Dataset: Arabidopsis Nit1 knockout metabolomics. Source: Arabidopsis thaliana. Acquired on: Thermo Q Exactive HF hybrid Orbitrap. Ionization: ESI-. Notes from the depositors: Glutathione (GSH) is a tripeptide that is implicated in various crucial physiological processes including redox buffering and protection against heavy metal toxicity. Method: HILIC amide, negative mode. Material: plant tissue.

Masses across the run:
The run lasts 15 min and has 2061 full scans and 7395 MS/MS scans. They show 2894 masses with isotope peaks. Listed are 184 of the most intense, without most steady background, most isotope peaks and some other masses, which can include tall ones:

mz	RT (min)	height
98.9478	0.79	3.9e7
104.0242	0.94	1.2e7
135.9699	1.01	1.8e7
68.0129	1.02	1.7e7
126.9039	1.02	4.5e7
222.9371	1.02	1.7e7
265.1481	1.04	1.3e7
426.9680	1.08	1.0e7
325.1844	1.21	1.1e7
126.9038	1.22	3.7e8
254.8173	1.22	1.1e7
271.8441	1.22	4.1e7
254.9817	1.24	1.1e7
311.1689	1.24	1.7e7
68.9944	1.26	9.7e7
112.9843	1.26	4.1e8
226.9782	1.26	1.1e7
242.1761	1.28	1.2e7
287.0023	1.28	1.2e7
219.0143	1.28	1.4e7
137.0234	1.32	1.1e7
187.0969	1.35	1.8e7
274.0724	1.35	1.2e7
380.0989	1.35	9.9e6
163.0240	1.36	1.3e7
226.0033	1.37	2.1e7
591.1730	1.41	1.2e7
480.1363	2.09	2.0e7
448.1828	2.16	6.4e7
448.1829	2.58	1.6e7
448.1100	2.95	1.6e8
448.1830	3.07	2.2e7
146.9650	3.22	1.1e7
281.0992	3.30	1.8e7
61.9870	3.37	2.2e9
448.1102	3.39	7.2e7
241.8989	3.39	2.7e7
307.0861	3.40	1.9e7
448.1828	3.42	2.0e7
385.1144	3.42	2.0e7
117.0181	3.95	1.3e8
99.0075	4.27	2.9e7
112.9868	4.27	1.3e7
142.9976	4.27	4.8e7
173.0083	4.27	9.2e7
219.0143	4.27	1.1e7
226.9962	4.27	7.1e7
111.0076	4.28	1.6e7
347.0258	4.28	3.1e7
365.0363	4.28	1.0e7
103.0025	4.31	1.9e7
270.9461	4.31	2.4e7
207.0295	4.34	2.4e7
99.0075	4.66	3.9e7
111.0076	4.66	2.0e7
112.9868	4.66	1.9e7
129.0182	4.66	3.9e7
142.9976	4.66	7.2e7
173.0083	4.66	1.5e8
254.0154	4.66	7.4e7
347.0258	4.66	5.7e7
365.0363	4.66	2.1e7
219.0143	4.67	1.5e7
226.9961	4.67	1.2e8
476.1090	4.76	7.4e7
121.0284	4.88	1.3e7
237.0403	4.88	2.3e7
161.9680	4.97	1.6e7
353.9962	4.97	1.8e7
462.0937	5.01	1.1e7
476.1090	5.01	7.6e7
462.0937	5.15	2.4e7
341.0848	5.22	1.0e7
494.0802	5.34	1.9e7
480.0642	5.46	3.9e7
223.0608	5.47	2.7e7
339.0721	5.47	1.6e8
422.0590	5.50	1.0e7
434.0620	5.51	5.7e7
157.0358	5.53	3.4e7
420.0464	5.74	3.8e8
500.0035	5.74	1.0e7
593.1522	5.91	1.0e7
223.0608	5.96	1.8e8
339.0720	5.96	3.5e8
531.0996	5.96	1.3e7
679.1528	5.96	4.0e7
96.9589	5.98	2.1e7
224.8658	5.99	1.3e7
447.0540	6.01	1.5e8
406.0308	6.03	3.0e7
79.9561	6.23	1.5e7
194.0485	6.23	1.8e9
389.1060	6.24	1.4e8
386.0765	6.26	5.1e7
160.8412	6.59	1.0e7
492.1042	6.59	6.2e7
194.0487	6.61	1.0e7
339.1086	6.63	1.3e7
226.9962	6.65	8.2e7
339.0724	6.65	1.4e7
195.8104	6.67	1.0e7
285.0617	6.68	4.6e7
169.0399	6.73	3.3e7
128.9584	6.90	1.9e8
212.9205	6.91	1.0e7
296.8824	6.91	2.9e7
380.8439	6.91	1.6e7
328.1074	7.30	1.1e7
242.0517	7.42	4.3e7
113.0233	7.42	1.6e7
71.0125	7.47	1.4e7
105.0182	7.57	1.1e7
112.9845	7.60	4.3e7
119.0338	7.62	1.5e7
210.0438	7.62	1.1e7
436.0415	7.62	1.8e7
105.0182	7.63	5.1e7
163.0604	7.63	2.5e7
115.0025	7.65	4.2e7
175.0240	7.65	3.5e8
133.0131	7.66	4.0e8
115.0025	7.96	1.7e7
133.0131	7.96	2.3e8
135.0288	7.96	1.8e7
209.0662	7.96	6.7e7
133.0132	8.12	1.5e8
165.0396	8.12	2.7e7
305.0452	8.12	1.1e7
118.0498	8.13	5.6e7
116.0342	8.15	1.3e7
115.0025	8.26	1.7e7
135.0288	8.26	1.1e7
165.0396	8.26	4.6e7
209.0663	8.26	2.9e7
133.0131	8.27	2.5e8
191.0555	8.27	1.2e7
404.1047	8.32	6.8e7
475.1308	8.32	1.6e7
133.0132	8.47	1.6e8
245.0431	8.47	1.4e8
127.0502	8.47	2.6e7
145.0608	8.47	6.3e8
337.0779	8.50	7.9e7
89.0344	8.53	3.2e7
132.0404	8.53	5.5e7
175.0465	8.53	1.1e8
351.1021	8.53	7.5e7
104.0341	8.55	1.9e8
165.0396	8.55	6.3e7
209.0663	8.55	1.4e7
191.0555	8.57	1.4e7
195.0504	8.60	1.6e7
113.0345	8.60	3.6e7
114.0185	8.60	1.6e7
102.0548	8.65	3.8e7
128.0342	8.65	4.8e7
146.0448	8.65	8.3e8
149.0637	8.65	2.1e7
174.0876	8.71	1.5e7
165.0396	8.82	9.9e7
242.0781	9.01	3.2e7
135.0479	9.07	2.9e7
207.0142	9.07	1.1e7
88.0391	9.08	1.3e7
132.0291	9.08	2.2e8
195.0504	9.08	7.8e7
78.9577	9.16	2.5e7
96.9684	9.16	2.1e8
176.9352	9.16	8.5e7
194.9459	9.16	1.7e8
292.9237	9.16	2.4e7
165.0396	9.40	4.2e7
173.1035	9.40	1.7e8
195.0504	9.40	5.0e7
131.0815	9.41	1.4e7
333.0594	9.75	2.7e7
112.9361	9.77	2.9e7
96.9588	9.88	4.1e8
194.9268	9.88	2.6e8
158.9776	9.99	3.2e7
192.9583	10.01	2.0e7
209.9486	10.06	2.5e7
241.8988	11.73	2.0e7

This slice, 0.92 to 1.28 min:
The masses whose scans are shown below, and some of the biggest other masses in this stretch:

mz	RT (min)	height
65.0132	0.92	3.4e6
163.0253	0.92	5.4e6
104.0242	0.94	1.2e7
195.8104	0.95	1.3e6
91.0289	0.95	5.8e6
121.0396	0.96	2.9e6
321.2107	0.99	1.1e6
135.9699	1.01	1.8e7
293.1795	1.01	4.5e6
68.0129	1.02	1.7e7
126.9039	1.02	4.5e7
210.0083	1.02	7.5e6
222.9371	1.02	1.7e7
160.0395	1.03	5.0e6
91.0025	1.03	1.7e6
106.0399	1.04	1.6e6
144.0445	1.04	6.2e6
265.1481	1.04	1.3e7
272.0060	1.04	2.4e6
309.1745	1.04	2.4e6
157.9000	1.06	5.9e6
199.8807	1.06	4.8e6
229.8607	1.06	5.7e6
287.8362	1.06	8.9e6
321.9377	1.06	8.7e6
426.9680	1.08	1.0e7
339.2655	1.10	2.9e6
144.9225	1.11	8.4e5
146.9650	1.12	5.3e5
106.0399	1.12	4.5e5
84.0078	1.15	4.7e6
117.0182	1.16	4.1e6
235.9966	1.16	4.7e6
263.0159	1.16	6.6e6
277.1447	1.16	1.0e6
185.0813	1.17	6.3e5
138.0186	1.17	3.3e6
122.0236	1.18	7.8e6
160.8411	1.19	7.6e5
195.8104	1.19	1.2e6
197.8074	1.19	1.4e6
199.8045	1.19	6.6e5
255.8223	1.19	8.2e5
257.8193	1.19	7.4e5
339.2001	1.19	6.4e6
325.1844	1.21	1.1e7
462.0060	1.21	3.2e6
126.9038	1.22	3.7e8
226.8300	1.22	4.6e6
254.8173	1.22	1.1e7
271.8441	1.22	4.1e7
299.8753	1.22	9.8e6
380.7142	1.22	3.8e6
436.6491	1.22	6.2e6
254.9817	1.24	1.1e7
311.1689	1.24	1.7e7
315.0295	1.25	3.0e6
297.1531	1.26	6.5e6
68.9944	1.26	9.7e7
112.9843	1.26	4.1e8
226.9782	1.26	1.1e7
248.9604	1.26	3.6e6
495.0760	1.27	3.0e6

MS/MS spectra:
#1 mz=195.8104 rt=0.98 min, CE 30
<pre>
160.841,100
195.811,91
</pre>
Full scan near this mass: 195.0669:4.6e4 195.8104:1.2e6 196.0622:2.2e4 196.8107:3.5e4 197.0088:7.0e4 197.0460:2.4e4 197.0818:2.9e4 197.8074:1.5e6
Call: Reads as inorganic or metal-containing ion. (p = 0.80)

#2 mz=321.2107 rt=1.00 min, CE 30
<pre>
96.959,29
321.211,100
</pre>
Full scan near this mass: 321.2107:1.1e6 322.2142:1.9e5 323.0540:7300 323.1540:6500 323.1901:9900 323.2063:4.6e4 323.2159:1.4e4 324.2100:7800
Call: C16H33O4S-; most likely C16H34O4S as [M-H]-. No structure assigned. This scan alone may not settle the call. (p = 0.70).
Fragment ions:
  321.211: precursor
  96.959: HO4S-
Structure candidates for C16H34O4S [M-H]-, most likely first:
  Hexadecyl sulfate, CCCCCCCCCCCCCCCCOS(=O)(=O)O: 26%
  2-hexyldecyl hydrogen sulfate, CCCCCCCCC(CCCCCC)COS(=O)(=O)O: 4%
  hexadecan-2-yl hydrogen sulfate, CCCCCCCCCCCCCCC(C)OS(=O)(=O)O: 4%
  7-methylpentadecyl hydrogen sulfate, CCCCCCCCC(C)CCCCCCOS(=O)(=O)O: 3%
  2-methylpentadecan-6-yl hydrogen sulfate, CCCCCCCCCC(CCCC(C)C)OS(=O)(=O)O: 3%
  not listed: 60%

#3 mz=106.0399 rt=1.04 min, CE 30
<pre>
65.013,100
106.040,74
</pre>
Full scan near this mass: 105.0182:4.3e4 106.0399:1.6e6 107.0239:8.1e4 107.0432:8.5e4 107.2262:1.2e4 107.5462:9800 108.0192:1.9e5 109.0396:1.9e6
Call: C5H4N3-; most likely C5H5N3 as [M-H]-. No structure assigned. This scan alone may not settle the call. (p = 0.90).
Fragment ions:
  106.040: precursor
  65.013: C3HN2-

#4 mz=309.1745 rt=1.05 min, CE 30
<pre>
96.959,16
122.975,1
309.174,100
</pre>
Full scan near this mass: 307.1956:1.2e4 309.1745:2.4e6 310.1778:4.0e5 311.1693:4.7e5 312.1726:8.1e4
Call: [M-H]- of C14H30O5S; probably C12-ae1s (tentative), CCCCCCCCCCCCOCCOS(=O)(=O)O or a near isomer. (p = 0.81). Likely class: Organic sulfuric acids and derivatives.
Fragment ions:
  309.174: precursor
  122.975: C2H3O4S-
  96.959: HO4S-

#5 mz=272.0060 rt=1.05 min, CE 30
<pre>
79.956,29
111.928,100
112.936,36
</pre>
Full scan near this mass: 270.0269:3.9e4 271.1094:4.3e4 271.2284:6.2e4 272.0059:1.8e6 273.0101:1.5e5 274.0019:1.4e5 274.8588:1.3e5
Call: Ion formula probably C10H10NO4S2-. (p = 0.59).
Fragment ions:
  112.936: HO3S2-

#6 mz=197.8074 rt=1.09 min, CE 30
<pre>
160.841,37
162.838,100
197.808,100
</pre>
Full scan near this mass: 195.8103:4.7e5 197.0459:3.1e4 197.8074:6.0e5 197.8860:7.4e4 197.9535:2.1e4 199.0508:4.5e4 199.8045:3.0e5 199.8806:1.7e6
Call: Reads as inorganic or metal-containing ion. This scan alone may not settle the call. (p = 0.78)

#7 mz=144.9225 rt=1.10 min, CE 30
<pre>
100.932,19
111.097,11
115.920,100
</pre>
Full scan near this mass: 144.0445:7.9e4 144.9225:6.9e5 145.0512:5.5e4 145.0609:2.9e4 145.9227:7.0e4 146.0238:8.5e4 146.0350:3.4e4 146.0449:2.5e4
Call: Reads as inorganic or metal-containing ion. This scan alone may not settle the call. (p = 0.78)

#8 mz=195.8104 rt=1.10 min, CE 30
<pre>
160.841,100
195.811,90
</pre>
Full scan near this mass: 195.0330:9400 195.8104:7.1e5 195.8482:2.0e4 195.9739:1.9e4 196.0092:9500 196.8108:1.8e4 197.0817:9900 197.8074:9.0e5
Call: Reads as inorganic or metal-containing ion. This scan alone may not settle the call. (p = 0.78)

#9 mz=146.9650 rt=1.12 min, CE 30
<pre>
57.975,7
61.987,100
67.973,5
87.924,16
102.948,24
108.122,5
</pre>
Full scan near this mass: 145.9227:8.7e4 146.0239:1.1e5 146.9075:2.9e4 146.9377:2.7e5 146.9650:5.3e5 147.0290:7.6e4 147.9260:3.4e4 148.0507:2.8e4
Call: Reads as inorganic or metal-containing ion. This scan alone may not settle the call. (p = 0.77)

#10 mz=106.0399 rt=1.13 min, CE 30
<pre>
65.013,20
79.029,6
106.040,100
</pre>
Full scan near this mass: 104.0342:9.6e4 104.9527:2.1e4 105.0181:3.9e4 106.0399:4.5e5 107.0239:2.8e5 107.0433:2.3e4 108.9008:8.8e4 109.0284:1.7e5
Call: C5H4N3-; most likely C5H5N3 as [M-H]-. No structure assigned. This scan alone may not settle the call. (p = 0.90).
Fragment ions:
  106.040: precursor
  79.029: C4H3N2-
  65.013: C3HN2-

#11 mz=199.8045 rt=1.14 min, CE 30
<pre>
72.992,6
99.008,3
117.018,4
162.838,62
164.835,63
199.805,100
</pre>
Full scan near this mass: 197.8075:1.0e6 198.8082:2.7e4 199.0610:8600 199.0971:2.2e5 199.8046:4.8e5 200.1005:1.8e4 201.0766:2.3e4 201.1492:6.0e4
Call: Reads as inorganic or metal-containing ion. This scan alone may not settle the call. (p = 0.78)

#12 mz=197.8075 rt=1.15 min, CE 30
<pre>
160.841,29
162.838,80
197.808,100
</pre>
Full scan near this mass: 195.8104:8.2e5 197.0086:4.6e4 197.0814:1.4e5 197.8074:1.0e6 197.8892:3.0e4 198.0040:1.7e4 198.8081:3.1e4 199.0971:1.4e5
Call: Reads as inorganic or metal-containing ion. This scan alone may not settle the call. (p = 0.78)

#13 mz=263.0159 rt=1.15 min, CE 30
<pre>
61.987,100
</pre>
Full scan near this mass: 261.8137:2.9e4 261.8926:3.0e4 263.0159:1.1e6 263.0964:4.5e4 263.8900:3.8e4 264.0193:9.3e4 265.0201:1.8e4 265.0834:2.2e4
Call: Reads as inorganic or metal-containing ion. This scan alone may not settle the call. (p = 0.78)

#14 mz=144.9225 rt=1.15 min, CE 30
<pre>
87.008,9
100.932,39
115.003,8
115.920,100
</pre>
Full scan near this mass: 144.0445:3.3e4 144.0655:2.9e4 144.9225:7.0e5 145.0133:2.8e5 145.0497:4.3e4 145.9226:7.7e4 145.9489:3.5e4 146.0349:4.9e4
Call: Reads as inorganic or metal-containing ion. (p = 0.80)

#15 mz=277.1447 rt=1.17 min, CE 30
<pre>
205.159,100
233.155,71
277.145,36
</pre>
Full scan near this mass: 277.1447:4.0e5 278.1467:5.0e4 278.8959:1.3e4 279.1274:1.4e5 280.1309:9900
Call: Composition C16H21O4-; not identified further. (p = 1.00).
Fragment ions:
  277.145: precursor
  233.155: C15H21O2-
  205.159: C14H21O-

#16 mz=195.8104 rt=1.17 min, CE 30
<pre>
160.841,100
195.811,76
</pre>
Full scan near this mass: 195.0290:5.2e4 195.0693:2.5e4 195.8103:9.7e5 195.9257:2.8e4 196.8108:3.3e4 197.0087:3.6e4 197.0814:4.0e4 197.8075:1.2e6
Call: Reads as inorganic or metal-containing ion. This scan alone may not settle the call. (p = 0.78)

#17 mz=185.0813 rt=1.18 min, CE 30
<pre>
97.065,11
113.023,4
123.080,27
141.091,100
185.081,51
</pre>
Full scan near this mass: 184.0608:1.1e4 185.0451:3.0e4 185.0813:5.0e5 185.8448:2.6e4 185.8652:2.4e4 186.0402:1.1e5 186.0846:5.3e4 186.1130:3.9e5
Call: C9H13O4-; most likely C9H14O4 as [M-H]-. No structure assigned. (p = 0.85).
Fragment ions:
  185.081: precursor
  141.091: C8H13O2-
  123.080: C8H11O-
  113.023: C5H5O3-
  97.065: C6H9O-
Structure candidates for C9H14O4 [M-H]-, most likely first:
  1,1-Cyclopentanediacetic acid, O=C(O)CC1(CC(=O)O)CCCC1: 8%
  Gabapentin Related Compound E, O=C(O)CC1(C(=O)O)CCCCC1: 5%
  3-(Carboxymethyl)-2,2-dimethylcyclobutanecarboxylic acid, CC1(C)C(CC(=O)O)CC1C(=O)O: 3%
  not listed: 84%

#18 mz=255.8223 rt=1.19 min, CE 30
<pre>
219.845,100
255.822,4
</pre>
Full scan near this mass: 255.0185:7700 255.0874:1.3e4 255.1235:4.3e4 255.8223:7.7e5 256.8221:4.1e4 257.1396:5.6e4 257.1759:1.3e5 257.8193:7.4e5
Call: Reads as inorganic or metal-containing ion. This scan alone may not settle the call. (p = 0.78)

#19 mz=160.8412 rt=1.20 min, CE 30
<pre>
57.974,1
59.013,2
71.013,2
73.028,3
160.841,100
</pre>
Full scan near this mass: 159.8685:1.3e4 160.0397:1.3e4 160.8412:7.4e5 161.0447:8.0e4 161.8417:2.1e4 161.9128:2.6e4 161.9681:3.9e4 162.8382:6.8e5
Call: Reads as inorganic or metal-containing ion. This scan alone may not settle the call. (p = 0.78)

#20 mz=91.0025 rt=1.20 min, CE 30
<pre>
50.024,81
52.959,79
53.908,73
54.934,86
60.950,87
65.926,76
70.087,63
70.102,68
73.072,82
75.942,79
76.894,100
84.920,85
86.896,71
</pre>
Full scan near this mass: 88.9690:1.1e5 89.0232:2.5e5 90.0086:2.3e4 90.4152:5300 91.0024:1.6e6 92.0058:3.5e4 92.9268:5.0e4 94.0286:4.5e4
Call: Reads as inorganic or metal-containing ion. (p = 0.65)

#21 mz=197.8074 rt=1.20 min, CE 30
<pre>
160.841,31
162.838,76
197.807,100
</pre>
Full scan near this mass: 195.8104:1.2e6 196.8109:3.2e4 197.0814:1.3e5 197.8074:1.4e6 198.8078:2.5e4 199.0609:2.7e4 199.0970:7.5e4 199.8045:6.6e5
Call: Reads as inorganic or metal-containing ion. This scan alone may not settle the call. (p = 0.78)

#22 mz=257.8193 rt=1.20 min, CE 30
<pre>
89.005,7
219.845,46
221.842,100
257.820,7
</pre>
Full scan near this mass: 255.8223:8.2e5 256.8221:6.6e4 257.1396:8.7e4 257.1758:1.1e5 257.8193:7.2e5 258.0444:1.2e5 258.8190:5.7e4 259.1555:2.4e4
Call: Reads as inorganic or metal-containing ion. (p = 0.80)

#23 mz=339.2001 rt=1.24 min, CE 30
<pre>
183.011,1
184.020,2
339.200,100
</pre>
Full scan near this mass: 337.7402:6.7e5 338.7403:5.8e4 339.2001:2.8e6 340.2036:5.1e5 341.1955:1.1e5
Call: C19H31O3S-; most likely C19H32O3S as [M-H]-. No structure assigned. (p = 0.87).
Fragment ions:
  339.200: precursor
  183.011: C8H7O3S-

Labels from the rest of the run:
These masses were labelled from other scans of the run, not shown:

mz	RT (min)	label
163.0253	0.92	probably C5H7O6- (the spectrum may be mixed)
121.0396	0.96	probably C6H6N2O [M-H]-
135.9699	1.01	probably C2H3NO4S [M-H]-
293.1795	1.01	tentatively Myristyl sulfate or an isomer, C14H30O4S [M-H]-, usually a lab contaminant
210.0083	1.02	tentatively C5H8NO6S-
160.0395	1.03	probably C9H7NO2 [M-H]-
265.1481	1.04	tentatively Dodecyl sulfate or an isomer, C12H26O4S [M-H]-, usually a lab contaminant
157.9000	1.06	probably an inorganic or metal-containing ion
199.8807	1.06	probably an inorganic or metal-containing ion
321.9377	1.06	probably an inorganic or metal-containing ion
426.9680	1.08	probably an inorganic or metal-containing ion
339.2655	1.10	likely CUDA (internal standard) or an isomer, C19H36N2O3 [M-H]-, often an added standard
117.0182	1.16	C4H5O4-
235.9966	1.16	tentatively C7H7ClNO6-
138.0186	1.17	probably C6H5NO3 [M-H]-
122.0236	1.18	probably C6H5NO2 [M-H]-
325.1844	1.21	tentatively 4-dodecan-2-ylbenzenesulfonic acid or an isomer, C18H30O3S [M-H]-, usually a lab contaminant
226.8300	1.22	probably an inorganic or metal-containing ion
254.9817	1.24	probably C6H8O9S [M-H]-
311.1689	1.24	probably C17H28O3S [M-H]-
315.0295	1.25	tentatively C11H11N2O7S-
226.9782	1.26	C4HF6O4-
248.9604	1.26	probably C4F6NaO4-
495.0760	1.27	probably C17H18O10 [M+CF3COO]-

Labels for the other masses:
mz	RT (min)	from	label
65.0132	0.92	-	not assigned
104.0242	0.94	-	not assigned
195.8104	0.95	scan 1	probably an inorganic or metal-containing ion
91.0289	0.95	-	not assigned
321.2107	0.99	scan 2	probably C16H34O4S [M-H]-
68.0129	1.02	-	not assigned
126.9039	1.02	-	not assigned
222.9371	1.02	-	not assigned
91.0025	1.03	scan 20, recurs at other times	probably an inorganic or metal-containing ion (perhaps background, or a peak's tail)
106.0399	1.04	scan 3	probably C5H5N3 [M-H]-
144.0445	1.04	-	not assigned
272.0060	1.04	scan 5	tentatively C10H10NO4S2-
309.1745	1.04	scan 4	likely C12-ae1s (tentative) or an isomer, C14H30O5S [M-H]-, usually a lab contaminant
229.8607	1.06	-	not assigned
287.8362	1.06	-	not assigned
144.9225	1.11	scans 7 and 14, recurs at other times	probably an inorganic or metal-containing ion (perhaps background, or a peak's tail)
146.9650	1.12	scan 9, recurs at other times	probably an inorganic or metal-containing ion (perhaps background, or a peak's tail)
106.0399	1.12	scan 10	probably C5H5N3 [M-H]-
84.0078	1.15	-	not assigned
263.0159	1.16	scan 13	probably an inorganic or metal-containing ion
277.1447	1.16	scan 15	C16H21O4-
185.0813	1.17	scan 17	probably C9H14O4 [M-H]-
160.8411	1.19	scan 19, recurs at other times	probably an inorganic or metal-containing ion (perhaps background, or a peak's tail)
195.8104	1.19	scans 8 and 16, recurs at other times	probably an inorganic or metal-containing ion (perhaps background, or a peak's tail)
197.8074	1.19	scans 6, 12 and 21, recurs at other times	probably an inorganic or metal-containing ion (perhaps background, or a peak's tail)
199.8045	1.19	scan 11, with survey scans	probably an isotope peak of 197.8074
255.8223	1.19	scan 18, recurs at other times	probably an inorganic or metal-containing ion (perhaps background, or a peak's tail)
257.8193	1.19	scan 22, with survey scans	probably an isotope peak of 255.8223
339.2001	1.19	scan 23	probably C19H32O3S [M-H]-
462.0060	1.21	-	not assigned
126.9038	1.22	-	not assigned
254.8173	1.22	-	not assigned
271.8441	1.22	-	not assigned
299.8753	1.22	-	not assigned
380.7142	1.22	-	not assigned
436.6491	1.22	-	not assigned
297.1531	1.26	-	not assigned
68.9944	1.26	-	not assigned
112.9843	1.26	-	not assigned